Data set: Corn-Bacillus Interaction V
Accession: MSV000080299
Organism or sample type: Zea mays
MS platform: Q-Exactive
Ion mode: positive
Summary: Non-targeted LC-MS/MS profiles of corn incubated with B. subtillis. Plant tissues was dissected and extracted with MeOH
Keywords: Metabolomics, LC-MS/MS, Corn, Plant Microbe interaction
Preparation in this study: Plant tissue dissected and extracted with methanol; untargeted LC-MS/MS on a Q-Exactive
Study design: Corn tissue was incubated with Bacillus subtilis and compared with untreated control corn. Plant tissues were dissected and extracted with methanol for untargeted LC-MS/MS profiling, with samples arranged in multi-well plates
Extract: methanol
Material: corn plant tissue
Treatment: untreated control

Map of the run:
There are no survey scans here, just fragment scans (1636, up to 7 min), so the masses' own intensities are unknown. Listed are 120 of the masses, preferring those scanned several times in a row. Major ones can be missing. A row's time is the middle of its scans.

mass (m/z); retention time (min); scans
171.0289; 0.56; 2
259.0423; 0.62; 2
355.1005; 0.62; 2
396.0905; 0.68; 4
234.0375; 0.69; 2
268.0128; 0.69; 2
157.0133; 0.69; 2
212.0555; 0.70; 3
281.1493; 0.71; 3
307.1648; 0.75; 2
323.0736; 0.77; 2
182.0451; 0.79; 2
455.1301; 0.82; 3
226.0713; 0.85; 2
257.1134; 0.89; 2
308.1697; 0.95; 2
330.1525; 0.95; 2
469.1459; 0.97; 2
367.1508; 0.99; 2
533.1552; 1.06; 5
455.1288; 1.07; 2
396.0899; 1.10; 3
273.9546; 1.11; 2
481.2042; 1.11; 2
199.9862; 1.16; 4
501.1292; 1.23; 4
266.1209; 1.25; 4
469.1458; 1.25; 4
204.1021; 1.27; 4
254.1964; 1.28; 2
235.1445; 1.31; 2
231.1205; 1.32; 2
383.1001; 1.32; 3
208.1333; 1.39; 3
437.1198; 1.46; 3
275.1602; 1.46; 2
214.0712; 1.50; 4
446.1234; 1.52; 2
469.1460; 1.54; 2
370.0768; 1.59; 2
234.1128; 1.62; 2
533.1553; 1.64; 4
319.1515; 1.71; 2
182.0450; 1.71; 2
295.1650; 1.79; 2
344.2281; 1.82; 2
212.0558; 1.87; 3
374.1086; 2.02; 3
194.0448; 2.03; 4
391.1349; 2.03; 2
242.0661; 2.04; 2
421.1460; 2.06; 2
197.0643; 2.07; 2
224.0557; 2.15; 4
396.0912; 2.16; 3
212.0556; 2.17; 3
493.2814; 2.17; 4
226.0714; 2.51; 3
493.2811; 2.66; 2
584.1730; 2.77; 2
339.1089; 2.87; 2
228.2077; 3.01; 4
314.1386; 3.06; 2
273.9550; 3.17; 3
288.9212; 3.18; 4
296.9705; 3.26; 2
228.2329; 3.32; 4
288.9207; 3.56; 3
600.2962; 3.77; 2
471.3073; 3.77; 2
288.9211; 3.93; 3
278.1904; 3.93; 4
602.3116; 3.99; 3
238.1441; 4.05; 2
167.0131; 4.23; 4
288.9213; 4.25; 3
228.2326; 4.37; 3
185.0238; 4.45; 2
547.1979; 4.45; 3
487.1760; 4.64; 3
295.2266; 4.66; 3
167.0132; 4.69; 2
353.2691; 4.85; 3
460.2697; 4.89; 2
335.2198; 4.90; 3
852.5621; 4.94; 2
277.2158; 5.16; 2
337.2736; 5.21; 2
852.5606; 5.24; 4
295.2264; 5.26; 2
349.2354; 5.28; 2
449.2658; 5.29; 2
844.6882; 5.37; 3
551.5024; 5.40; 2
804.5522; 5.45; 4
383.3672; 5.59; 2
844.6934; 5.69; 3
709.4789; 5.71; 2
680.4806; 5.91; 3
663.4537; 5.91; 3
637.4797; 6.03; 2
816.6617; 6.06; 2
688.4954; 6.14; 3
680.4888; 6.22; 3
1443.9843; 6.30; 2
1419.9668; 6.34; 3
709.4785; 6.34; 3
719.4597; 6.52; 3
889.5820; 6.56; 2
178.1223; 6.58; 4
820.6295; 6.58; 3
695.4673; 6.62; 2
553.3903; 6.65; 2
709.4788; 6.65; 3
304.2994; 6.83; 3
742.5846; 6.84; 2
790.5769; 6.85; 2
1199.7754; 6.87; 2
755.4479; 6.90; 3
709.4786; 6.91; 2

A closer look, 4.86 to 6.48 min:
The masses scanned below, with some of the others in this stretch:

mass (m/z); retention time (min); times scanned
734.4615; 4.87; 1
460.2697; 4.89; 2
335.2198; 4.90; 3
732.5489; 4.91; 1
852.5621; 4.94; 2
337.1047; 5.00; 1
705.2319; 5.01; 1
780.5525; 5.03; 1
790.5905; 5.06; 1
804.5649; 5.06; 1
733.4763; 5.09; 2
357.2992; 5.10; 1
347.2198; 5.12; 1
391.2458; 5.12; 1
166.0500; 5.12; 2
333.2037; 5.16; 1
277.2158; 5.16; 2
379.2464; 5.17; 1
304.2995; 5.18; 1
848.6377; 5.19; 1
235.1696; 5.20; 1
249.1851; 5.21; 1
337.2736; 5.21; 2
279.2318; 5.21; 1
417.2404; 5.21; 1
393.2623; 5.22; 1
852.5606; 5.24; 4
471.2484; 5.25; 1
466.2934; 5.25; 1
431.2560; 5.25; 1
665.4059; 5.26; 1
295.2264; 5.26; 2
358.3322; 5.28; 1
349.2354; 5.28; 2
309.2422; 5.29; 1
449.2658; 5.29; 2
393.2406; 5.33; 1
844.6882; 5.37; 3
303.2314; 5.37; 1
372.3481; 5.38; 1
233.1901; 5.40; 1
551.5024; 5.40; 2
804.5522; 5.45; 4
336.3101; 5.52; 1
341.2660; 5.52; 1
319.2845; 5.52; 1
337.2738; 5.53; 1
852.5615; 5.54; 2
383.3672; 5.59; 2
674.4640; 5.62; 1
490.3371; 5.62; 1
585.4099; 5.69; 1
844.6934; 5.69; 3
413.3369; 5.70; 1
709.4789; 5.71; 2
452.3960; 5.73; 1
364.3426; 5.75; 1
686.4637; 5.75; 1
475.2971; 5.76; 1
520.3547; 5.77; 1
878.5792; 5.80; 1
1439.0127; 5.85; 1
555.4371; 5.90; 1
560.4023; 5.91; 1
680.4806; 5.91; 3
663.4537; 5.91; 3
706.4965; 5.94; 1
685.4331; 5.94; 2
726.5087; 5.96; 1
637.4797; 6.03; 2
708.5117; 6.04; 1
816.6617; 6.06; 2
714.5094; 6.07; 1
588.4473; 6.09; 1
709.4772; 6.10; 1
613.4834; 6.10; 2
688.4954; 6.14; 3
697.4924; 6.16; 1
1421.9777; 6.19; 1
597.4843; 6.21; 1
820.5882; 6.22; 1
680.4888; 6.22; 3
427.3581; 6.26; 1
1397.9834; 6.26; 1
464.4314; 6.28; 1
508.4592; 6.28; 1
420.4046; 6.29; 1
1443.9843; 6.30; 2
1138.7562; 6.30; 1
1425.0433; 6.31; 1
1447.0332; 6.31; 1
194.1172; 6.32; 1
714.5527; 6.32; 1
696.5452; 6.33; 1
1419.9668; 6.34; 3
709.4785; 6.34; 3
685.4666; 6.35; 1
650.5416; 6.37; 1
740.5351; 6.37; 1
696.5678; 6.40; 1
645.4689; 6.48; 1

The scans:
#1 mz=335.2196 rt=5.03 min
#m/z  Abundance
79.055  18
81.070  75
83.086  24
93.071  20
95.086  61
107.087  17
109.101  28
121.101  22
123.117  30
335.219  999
Tentative composition C18H32NaO4+.
Peaks:
- 79.055 = C6H7+
- 81.070 = C6H9+
- 83.086 = C6H11+
- 93.071 = C7H9+
- 95.086 = C7H11+
- 109.101 = C8H13+
- 121.101 = C9H13+
- 123.117 = C9H15+
- 335.219 = C18H32NaO4+ (precursor)

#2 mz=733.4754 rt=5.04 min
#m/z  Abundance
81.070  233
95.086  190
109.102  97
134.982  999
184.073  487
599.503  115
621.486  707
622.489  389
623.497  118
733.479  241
Low-mass fragments fit 109.102 C8H13+, 95.086 C7H11+, 81.070 C6H9+.

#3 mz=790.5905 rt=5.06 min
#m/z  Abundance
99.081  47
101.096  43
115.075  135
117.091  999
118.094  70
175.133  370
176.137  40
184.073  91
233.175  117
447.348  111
Likely CC(O)COC(C)COC(C)COC(C)COC(C)COC(C)COC(C)COC(C)COC(C)COC(C)COC(C)COC(C)COC(C)CO (C39H80O14, [M+NH4]+). Likely class: Organooxygen compounds.
Peaks:
- 99.081 = C6H11O+
- 101.096 = C6H13O+
- 115.075 = C6H11O2+
- 117.091 = C6H13O2+
- 175.133 = C9H19O3+
- 233.175 = C12H25O4+
Possible structures for C39H80O14 [M+NH4]+ (probability):
- CC(O)COC(C)COC(C)COC(C)COC(C)COC(C)COC(C)COC(C)COC(C)COC(C)COC(C)COC(C)COC(C)CO 0.75
- none of these 0.25

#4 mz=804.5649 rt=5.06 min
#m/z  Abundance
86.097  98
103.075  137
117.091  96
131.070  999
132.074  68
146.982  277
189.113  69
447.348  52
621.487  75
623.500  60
Ion C39H82NO15+, likely [M+NH4]+ of C39H78O15; structure open. A better scan would help confirm this.
Peaks:
- 103.075 = C5H11O2+
- 117.091 = C6H13O2+
- 131.070 = C6H11O3+
- 189.113 = C9H17O4+

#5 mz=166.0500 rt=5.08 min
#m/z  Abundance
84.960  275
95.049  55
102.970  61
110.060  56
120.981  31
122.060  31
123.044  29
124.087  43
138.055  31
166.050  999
Reads as calcium adduct ion (CaC2H12N3O3+).

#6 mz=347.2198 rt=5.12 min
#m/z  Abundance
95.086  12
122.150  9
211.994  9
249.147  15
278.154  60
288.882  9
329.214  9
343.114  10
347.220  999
Ion formula C19H32NaO4+; adduct and structure open. A better scan would help confirm this.

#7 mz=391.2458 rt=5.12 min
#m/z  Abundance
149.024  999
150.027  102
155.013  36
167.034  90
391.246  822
Tentative composition C21H36NaO5+.
Peaks:
- 149.024 = C8H5O3+
- 167.034 = C8H7O4+
- 391.246 = C21H36NaO5+ (precursor)

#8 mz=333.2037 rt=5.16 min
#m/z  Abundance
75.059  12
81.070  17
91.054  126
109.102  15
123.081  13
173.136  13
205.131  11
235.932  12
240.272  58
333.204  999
Ion C18H30NaO4+, likely [M+Na]+ of C18H30O4; structure open.
Peaks:
- 81.070 = C6H9+
- 91.054 = C7H7+
- 123.081 = C8H11O+
- 333.204 = C18H30NaO4+ (precursor)

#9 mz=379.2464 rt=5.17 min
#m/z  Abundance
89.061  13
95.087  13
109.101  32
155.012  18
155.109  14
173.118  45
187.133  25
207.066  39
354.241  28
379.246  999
Ion formula C20H36NaO5+; adduct and structure open. This ion alone may not settle the call.

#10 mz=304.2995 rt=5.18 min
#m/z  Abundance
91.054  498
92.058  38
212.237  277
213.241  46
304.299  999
[M]+ of C21H38N; a weak lead is Benzododecinium, CCCCCCCCCCCC[N+](C)(C)Cc1ccccc1 or something close to it. Likely class: Benzene and substituted derivatives.
Peaks:
- 91.054 = C7H7+
- 212.237 = C14H30N+ (loss of C7H8)
- 304.299 = C21H38N+ (precursor)

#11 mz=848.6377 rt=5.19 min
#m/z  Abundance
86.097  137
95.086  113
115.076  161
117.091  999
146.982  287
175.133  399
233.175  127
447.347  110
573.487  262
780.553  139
Tentative composition C42H90NO15+. This ion alone may not settle the call.
Peaks:
- 95.086 = C7H11+
- 115.076 = C6H11O2+
- 117.091 = C6H13O2+
- 175.133 = C9H19O3+
- 233.175 = C12H25O4+
- 447.347 = C28H47O4+

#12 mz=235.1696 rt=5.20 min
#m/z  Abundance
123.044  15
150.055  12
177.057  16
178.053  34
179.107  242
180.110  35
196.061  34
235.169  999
Ion formula C15H23O2+; adduct and structure open. A better scan would help confirm this.
Peaks:
- 123.044 = C7H7O2+ (loss of C8H16)
- 179.107 = C11H15O2+ (loss of C4H8)
- 235.169 = C15H23O2+ (precursor)

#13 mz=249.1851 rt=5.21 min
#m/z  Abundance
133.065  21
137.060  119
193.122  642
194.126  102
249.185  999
Likely 3',5'-Bis(tert-butyl)-4'-hydroxyacetophenone, CC(=O)c1cc(C(C)(C)C)c(O)c(C(C)(C)C)c1 (C16H24O2, [M+H]+).
Peaks:
- 137.060 = C8H9O2+ (loss of C8H16)
- 193.122 = C12H17O2+ (piece *c1cc(C(C)=O)cc(C(C)(C)C)c1O)
- 249.185 = C16H25O2+ (precursor)
Possible structures for C16H24O2 [M+H]+ (probability):
- 3',5'-Bis(tert-butyl)-4'-hydroxyacetophenone, CC(=O)c1cc(C(C)(C)C)c(O)c(C(C)(C)C)c1 0.86
- 1-(3,5-dibutyl-4-hydroxyphenyl)ethanone, CCCCc1cc(C(C)=O)cc(CCCC)c1O 0.04
- none of these 0.10

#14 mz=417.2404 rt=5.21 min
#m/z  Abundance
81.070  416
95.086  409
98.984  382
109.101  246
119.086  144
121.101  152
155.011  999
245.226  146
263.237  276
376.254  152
Tentative composition C21H38O6P+.
Peaks:
- 81.070 = C6H9+
- 95.086 = C7H11+
- 98.984 = H4O4P+
- 109.101 = C8H13+
- 119.086 = C9H11+
- 121.101 = C9H13+
- 155.011 = C3H8O5P+
- 245.226 = C18H29+ (loss of C3H9O6P)
- 263.237 = C18H31O+ (loss of C3H7O5P)
Possible structures for C21H37O6P [M+H]+ (probability):
- CPA(18:2(9Z,12Z)/0:0), CCCCCC=CCC=CCCCCCCCC(=O)OCC1COP(=O)(O)O1 0.43
- none of these 0.57

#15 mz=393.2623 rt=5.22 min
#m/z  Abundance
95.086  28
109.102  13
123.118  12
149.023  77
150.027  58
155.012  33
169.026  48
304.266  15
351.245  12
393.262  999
Low-mass fragments fit 95.086 C7H11+.

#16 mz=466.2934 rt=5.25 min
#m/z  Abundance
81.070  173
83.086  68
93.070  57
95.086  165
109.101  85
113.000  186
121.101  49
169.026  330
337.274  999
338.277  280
[M+NH4]+ of C22H41O7P; a weak lead is CCCCCC=CCC=CCCCCCCCC(=O)OCC(O)COP(=O)(O)OC or something close to it. Likely class: Glycerophospholipids.
Peaks:
- 81.070 = C6H9+
- 83.086 = C6H11+
- 93.070 = C7H9+
- 95.086 = C7H11+
- 109.101 = C8H13+
- 113.000 = CH6O4P+
- 121.101 = C9H13+
- 169.026 = C4H10O5P+
- 337.274 = C21H37O3+

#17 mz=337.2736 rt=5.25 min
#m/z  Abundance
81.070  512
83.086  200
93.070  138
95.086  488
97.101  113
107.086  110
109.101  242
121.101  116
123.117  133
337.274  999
Tentatively the lipid MG 18:2 (C21H38O4, [M+H-H2O]+).
Peaks:
- 81.070 = C6H9+
- 83.086 = C6H11+
- 93.070 = C7H9+
- 95.086 = C7H11+
- 97.101 = C7H13+
- 107.086 = C8H11+
- 109.101 = C8H13+
- 121.101 = C9H13+
- 123.117 = C9H15+
- 337.274 = C21H37O3+ (precursor)

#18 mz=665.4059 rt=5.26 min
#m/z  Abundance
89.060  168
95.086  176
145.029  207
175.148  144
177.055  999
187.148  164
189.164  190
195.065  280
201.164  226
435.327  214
[M+H]+ of C40H56O8; a weak lead is 3-O-trans-Feruloyleuscaphic acid, COc1cc(C=CC(=O)OC2C(O)CC3(C)C(CCC4(C)C3CC=C3C5C(C(=O)O)(CCC(C)C5(C)O)CCC34C)C2(C)C)ccc1O or something close to it. Likely class: Prenol lipids.
Peaks:
- 95.086 = C7H11+
- 145.029 = C9H5O2+
- 175.148 = C13H19+
- 177.055 = C10H9O3+
- 187.148 = C14H19+
- 189.164 = C14H21+
- 195.065 = C10H11O4+
- 201.164 = C15H21+
- 435.327 = C30H43O2+
Possible structures for C40H56O8 [M+H]+ (probability):
- 3-O-trans-Feruloyleuscaphic acid, COc1cc(C=CC(=O)OC2C(O)CC3(C)C(CCC4(C)C3CC=C3C5C(C(=O)O)(CCC(C)C5(C)O)CCC34C)C2(C)C)ccc1O 0.14
- COc1cc(C=CC(=O)OCC2(C)C(O)CCC3(C)C2CCC2(C)C3CC=C3C4C(C(=O)O)(CCC(C)C4(C)O)CCC32C)ccc1O 0.13
- none of these 0.73

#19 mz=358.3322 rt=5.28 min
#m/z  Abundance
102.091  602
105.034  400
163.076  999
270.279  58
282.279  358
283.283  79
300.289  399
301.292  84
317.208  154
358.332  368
Ion C21H44NO3+, likely [M+H]+ of C21H43NO3; structure open.

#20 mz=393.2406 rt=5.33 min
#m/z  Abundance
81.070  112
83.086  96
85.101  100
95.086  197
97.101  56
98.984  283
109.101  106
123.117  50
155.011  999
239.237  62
Ion formula C19H38O6P+; adduct and structure open. Likely class: Glycerophospholipids.
Peaks:
- 81.070 = C6H9+
- 83.086 = C6H11+
- 85.101 = C6H13+
- 95.086 = C7H11+
- 97.101 = C7H13+
- 98.984 = H4O4P+
- 109.101 = C8H13+
- 123.117 = C9H15+
- 155.011 = C3H8O5P+
- 239.237 = C16H31O+ (loss of C3H7O5P)

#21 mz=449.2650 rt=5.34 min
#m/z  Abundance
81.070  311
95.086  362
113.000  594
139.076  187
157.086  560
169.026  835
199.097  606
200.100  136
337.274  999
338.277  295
Comes out with scan 16, and the two masses fit one molecule, C22H41O7P, as [M+NH4]+ there and [M+H]+ here. [M+H]+ of C22H41O7P; a weak lead is CCCCCC=CCC=CCCCCCCCC(=O)OCC(O)COP(=O)(O)OC or something close to it. A better scan would help confirm this.
Peaks:
- 81.070 = C6H9+
- 95.086 = C7H11+
- 113.000 = CH6O4P+
- 139.076 = C8H11O2+
- 157.086 = C8H13O3+
- 169.026 = C4H10O5P+
- 199.097 = C10H15O4+
- 337.274 = C21H37O3+ (loss of CH5O4P)
Possible structures for C22H41O7P [M+H]+ (probability):
- CCCCCC=CCC=CCCCCCCCC(=O)OCC(O)COP(=O)(O)OC 0.34
- CCCCCC=CCC=CCCCCCCCC(=O)OC(CO)COP(=O)(O)OC (in silico) 0.03
- none of these 0.63

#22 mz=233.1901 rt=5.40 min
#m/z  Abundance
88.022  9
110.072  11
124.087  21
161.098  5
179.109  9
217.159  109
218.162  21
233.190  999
Tentative composition C16H25O+.
Peaks:
- 217.159 = C15H21O+ (loss of CH4)
- 233.190 = C16H25O+ (precursor)
Possible structures for C16H24O [M+H]+ (probability):
- 1-(3,5-ditert-butylphenyl)ethanone, CC(=O)c1cc(C(C)(C)C)cc(C(C)(C)C)c1 0.16
- none of these 0.84

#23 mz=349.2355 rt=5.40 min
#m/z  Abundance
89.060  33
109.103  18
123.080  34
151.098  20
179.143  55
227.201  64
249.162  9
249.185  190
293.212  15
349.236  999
Tentative composition C16H33N2O6+. This spectrum alone may not be enough to confirm it.
Peaks:
- 89.060 = C4H9O2+
- 123.080 = C8H11O+
- 151.098 = C9H13NO+•
- 179.143 = C12H19O+
- 227.201 = C14H27O2+ (loss of C2H6N2O4)
- 349.236 = C16H33N2O6+ (precursor)

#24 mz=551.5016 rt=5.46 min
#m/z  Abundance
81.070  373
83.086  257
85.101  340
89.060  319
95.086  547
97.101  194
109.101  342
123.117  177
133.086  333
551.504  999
Low-mass fragments fit 123.117 C9H15+, 109.101 C8H13+, 97.101 C7H13+, 95.086 C7H11+, 89.060 C4H9O2+, 85.101 C6H13+, 83.086 C6H11+, 81.070 C6H9+. Possible markers: 89.060 (polyethylene glycol unit).

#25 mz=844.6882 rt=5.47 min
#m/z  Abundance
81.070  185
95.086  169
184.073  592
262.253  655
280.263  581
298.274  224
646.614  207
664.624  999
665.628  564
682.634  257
Mass differences fit C6H10O5 to 682.634, C6H12O6 to 664.624. Low-mass fragments fit 95.086 C7H11+, 81.070 C6H9+.

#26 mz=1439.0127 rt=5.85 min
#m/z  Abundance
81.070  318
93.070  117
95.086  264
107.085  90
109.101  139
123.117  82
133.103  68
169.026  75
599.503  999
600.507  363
Tentative composition C80H146NO16P2+. This ion alone may not settle the call. Much of the strong signal is not assigned to this ion.

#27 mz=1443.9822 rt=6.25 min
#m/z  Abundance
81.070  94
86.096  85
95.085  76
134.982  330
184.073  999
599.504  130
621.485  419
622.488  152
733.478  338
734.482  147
Low-mass fragments fit 95.085 C7H11+, 86.096 C5H12N+, 81.070 C6H9+.

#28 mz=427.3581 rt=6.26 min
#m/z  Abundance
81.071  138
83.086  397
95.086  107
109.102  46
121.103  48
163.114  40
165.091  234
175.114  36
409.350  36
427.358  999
Ion formula C29H47O2+; adduct and structure open. Likely class: Steroids and steroid derivatives. A better scan would help confirm this.
Peaks:
- 81.071 = C6H9+
- 83.086 = C6H11+
- 95.086 = C7H11+
- 109.102 = C8H13+
- 165.091 = C10H13O2+
- 427.358 = C29H47O2+ (precursor)

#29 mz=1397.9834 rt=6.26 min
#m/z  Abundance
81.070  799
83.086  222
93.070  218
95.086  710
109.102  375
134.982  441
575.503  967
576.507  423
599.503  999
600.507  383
Low-mass fragments fit 95.086 C7H11+, 93.070 C7H9+, 83.086 C6H11+, 81.070 C6H9+.

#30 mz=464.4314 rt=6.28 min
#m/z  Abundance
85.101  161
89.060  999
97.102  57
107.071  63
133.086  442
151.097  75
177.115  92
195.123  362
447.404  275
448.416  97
[M+NH4]+ of C26H54O5; a weak lead is 2-[2-[2-(2-octadecoxyethoxy)ethoxy]ethoxy]ethanol, CCCCCCCCCCCCCCCCCCOCCOCCOCCOCCO or something close to it. Likely class: Organooxygen compounds.
Peaks:
- 85.101 = C6H13+
- 151.097 = C6H15O4+
- 195.123 = C8H19O5+
- 447.404 = C26H55O5+ (loss of NH3)

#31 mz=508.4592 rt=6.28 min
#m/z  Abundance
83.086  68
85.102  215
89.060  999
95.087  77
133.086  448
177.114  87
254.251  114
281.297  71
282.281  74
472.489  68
[M+NH4]+ of C28H58O6; a weak lead is 2-[2-[2-[2-(2-octadecoxyethoxy)ethoxy]ethoxy]ethoxy]ethanol, CCCCCCCCCCCCCCCCCCOCCOCCOCCOCCOCCO or something close to it. Likely class: Organooxygen compounds.
Peaks:
- 83.086 = C6H11+
- 85.102 = C6H13+
- 95.087 = C7H11+

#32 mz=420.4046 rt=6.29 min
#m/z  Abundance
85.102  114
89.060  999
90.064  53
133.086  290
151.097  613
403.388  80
[M+NH4]+ of C24H50O4; a weak lead is 2-[2-(2-octadecoxyethoxy)ethoxy]ethanol, CCCCCCCCCCCCCCCCCCOCCOCCOCCO or something close to it. Likely class: Organooxygen compounds.
Peaks:
- 85.102 = C6H13+
- 151.097 = C6H15O4+

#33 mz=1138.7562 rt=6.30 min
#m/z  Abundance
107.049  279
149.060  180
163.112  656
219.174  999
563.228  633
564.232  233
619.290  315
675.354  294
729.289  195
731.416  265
Tentative composition C69H104NO12+.
Peaks:
- 107.049 = C7H7O+
- 149.060 = C9H9O2+
- 163.112 = C11H15O+
- 219.174 = C15H23O+
- 675.354 = C40H51O9+
- 729.289 = C41H45O12+
- 731.416 = C44H59O9+
Possible structures for C69H100O12 [M+NH4]+ (probability):
- CC(C)(C)c1cc(CCC(=O)OC(OC(=O)CCc2cc(C(C)(C)C)c(O)c(C(C)(C)C)c2)(OC(=O)CCc2cc(C(C)(C)C)c(O)c(C(C)(C)C)c2)OC(=O)CCc2cc(C(C)(C)C)c(O)c(C(C)(C)C)c2)cc(C(C)(C)C)c1O 0.11
- CC(C)(C)c1cc(CCC(=O)OCC(COC(=O)CCc2cc(C(C)(C)C)c(O)c(C(C)(C)C)c2)(COC(=O)CCc2cc(C(C)(C)C)c(O)c(C(C)(C)C)c2)COC(=O)CCc2cc(C(C)(C)C)c(O)c(C(C)(C)C)c2)ccc1O 0.09
- none of these 0.80

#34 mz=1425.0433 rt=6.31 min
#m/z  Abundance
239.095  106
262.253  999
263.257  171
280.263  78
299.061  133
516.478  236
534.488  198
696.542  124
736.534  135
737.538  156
Unassigned.

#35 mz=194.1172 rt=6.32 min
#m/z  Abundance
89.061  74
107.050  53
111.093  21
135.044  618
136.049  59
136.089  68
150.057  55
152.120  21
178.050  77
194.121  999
Mass differences fit C3H9N to 135.044. Low-mass fragments fit 89.061 C4H9O2+. Formula candidates: C11H16NO2+ 0.38.

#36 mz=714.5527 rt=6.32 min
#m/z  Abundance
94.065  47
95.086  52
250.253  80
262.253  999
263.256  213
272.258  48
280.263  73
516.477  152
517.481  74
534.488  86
Tentatively the lipid HexCer 34:2;O3 (C40H75NO9, [M+H]+).
Peaks:
- 94.065 = C6H8N+
- 95.086 = C7H11+
- 250.253 = C17H32N+
- 262.253 = C18H32N+
- 272.258 = C16H34NO2+
- 280.263 = C18H34NO+
- 516.477 = C34H62NO2+ (loss of C6H14O7)
- 534.488 = C34H64NO3+ (loss of C6H12O6)

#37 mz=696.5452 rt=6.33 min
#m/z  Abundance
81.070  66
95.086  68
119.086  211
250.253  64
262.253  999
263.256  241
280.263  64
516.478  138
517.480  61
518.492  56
Elutes with scan 36, and together they fit one molecule, C40H75NO9, as [M+H]+ there and [M+H-H2O]+ here. From this scan alone: Tentatively the lipid HexCer 34:3;O2 (C40H73NO8, [M+H]+).
Peaks:
- 81.070 = C6H9+
- 95.086 = C7H11+
- 119.086 = C9H11+
- 250.253 = C17H32N+
- 262.253 = C18H32N+
- 280.263 = C18H34NO+
- 516.478 = C34H62NO2+ (loss of C6H12O6)
- 518.492 = C34H64NO2+ (loss of C6H10O6)

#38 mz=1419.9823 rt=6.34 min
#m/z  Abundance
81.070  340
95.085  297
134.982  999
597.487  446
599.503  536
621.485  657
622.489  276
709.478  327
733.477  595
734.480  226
Low-mass fragments fit 95.085 C7H11+, 81.070 C6H9+.

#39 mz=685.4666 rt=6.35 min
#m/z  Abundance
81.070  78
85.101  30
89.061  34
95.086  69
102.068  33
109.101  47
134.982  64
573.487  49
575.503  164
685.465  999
Low-mass fragments fit 109.101 C8H13+, 95.086 C7H11+, 89.061 C4H9O2+, 85.101 C6H13+, 81.070 C6H9+. Possible markers: 89.061 (polyethylene glycol unit).

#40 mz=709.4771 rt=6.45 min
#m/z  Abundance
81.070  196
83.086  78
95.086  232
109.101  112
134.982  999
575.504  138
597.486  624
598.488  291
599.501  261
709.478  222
Ion C38H71NaO8P+, likely [M+Na]+ of C38H71O8P; structure open. Likely class: Glycerophospholipids.
Peaks:
- 81.070 = C6H9+
- 83.086 = C6H11+
- 95.086 = C7H11+
- 109.101 = C8H13+
- 134.982 = CH5NaO4P+
- 599.501 = C37H68NaO4+ (loss of CH3O4P)
- 709.478 = C38H71NaO8P+ (precursor)

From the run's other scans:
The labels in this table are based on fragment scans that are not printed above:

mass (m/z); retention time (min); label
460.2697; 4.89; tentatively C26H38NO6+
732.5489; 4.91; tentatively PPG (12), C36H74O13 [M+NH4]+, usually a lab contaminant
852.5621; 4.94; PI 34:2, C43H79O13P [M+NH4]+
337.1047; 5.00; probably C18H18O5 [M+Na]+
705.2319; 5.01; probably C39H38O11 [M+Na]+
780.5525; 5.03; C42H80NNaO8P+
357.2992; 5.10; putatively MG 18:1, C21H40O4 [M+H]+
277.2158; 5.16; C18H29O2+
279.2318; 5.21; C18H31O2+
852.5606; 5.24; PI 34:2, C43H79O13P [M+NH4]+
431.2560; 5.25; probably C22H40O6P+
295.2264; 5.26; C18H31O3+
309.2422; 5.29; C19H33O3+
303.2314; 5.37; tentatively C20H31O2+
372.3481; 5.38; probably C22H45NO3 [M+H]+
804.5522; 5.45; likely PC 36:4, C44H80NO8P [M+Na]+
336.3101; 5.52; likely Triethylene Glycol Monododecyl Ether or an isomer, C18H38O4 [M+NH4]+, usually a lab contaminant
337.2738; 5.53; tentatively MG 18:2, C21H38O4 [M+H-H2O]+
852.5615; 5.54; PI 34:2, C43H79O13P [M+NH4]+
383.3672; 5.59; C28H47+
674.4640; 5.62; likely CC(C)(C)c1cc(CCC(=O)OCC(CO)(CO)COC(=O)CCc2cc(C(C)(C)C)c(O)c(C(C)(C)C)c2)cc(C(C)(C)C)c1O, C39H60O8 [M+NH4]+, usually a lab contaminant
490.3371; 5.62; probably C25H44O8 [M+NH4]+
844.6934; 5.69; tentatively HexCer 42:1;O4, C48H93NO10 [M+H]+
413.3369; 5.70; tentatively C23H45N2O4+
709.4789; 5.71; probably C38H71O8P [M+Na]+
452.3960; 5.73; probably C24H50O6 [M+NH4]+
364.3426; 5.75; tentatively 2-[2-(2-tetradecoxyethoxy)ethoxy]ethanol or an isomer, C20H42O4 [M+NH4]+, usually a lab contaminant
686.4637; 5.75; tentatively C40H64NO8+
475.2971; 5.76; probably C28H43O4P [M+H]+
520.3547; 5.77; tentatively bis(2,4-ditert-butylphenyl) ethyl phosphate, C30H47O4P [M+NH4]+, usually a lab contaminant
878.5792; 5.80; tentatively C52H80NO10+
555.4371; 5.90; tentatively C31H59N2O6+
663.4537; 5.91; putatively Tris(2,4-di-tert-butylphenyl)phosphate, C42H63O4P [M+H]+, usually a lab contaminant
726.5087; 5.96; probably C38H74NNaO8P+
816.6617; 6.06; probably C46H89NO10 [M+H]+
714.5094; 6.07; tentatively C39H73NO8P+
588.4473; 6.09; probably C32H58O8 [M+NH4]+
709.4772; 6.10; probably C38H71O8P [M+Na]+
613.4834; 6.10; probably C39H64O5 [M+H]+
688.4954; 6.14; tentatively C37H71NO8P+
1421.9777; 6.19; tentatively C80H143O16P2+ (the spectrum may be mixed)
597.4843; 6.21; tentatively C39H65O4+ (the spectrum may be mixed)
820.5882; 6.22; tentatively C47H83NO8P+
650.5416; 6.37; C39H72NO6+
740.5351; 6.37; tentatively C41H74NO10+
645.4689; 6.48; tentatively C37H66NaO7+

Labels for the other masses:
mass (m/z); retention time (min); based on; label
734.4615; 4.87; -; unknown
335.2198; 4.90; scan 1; tentatively C18H32NaO4+
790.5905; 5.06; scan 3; likely CC(O)COC(C)COC(C)COC(C)COC(C)COC(C)COC(C)COC(C)COC(C)COC(C)COC(C)COC(C)COC(C)CO, C39H80O14 [M+NH4]+, usually a lab contaminant
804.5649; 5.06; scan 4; probably C39H78O15 [M+NH4]+
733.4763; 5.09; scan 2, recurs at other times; unknown (perhaps background, or a peak's tail)
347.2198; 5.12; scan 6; probably C19H32NaO4+
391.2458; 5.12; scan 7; tentatively C21H36NaO5+
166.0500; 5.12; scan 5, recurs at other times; probably a calcium adduct ion (perhaps background, or a peak's tail)
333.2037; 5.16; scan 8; probably C18H30O4 [M+Na]+
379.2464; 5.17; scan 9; probably C20H36NaO5+
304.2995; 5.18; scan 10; tentatively Benzododecinium or an isomer, C21H38N [M]+, usually a lab contaminant
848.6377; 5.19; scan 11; tentatively C42H90NO15+
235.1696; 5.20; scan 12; probably C15H23O2+
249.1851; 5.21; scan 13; likely 3',5'-Bis(tert-butyl)-4'-hydroxyacetophenone, C16H24O2 [M+H]+, usually a lab contaminant
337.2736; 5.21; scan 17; tentatively MG 18:2, C21H38O4 [M+H-H2O]+
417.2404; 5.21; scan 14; tentatively C21H38O6P+
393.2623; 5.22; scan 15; unknown
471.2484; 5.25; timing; probably [M+Na]+ of the molecule that gives 449.2658 (tentatively CCCCCC=CCC=CCCCCCCCC(=O)OCC(O)COP(=O)(O)OC or an isomer)
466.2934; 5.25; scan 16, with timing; probably [M+NH4]+ of the molecule that gives 449.2658 (tentatively CCCCCC=CCC=CCCCCCCCC(=O)OCC(O)COP(=O)(O)OC or an isomer)
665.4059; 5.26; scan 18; tentatively 3-O-trans-Feruloyleuscaphic acid or an isomer, C40H56O8 [M+H]+
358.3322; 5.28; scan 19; probably C21H43NO3 [M+H]+
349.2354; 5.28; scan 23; tentatively C16H33N2O6+
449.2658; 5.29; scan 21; tentatively CCCCCC=CCC=CCCCCCCCC(=O)OCC(O)COP(=O)(O)OC or an isomer, C22H41O7P [M+H]+
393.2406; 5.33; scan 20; C19H38O6P+
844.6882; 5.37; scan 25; unknown
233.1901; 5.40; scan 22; tentatively C16H25O+
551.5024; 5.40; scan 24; unknown
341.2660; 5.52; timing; probably [M+Na]+ of the molecule that gives 336.3101 (likely Triethylene Glycol Monododecyl Ether or an isomer), usually a lab contaminant
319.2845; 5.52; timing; probably [M+H]+ of the molecule that gives 336.3101 (likely Triethylene Glycol Monododecyl Ether or an isomer), usually a lab contaminant
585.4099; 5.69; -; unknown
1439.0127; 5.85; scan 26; tentatively C80H146NO16P2+ (the spectrum may be mixed)
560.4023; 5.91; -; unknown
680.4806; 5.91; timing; probably [M+NH4]+ of the molecule that gives 663.4537 (putatively Tris(2,4-di-tert-butylphenyl)phosphate), usually a lab contaminant
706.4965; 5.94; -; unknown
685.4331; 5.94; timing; probably [M+Na]+ of the molecule that gives 663.4537 (putatively Tris(2,4-di-tert-butylphenyl)phosphate), usually a lab contaminant
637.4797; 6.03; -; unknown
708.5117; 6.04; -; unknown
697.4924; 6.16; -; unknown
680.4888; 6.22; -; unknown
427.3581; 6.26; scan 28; probably C29H47O2+
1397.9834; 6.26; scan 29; unknown
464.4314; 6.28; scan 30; tentatively 2-[2-[2-(2-octadecoxyethoxy)ethoxy]ethoxy]ethanol or an isomer, C26H54O5 [M+NH4]+, usually a lab contaminant
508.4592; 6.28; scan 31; tentatively 2-[2-[2-[2-(2-octadecoxyethoxy)ethoxy]ethoxy]ethoxy]ethanol or an isomer, C28H58O6 [M+NH4]+, usually a lab contaminant
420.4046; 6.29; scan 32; tentatively 2-[2-(2-octadecoxyethoxy)ethoxy]ethanol or an isomer, C24H50O4 [M+NH4]+, usually a lab contaminant
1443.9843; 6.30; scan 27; unknown
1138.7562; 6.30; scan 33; tentatively C69H104NO12+
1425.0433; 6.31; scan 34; unknown
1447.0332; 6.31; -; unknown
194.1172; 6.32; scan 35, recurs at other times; unknown (perhaps background, or a peak's tail)
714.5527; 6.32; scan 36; tentatively HexCer 34:2;O3, C40H75NO9 [M+H]+
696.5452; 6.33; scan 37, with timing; tentatively HexCer 34:3;O2, C40H73NO8 [M+H]+, though it may just be [M+H-H2O]+ of the molecule that gives 714.5527 (tentatively HexCer 34:2;O3)
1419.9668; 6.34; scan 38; unknown
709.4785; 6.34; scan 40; probably C38H71O8P [M+Na]+
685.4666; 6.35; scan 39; unknown
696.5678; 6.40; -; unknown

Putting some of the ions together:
- At 5.29 min, 3 masses probably come from one molecule, tentatively CCCCCC=CCC=CCCCCCCCC(=O)OCC(O)COP(=O)(O)OC or an isomer (C22H41O7P): 449.2658 [M+H]+, 471.2484 [M+Na]+ and 466.2934 [M+NH4]+.
- At 5.52 min, 3 masses probably come from one molecule, likely Triethylene Glycol Monododecyl Ether or an isomer (C18H38O4), usually a lab contaminant: 336.3101 [M+NH4]+, 319.2845 [M+H]+ and 341.2660 [M+Na]+.
- At 5.91 min, 3 masses probably come from one molecule, putatively Tris(2,4-di-tert-butylphenyl)phosphate (C42H63O4P), usually a lab contaminant: 663.4537 [M+H]+, 685.4331 [M+Na]+ and 680.4806 [M+NH4]+.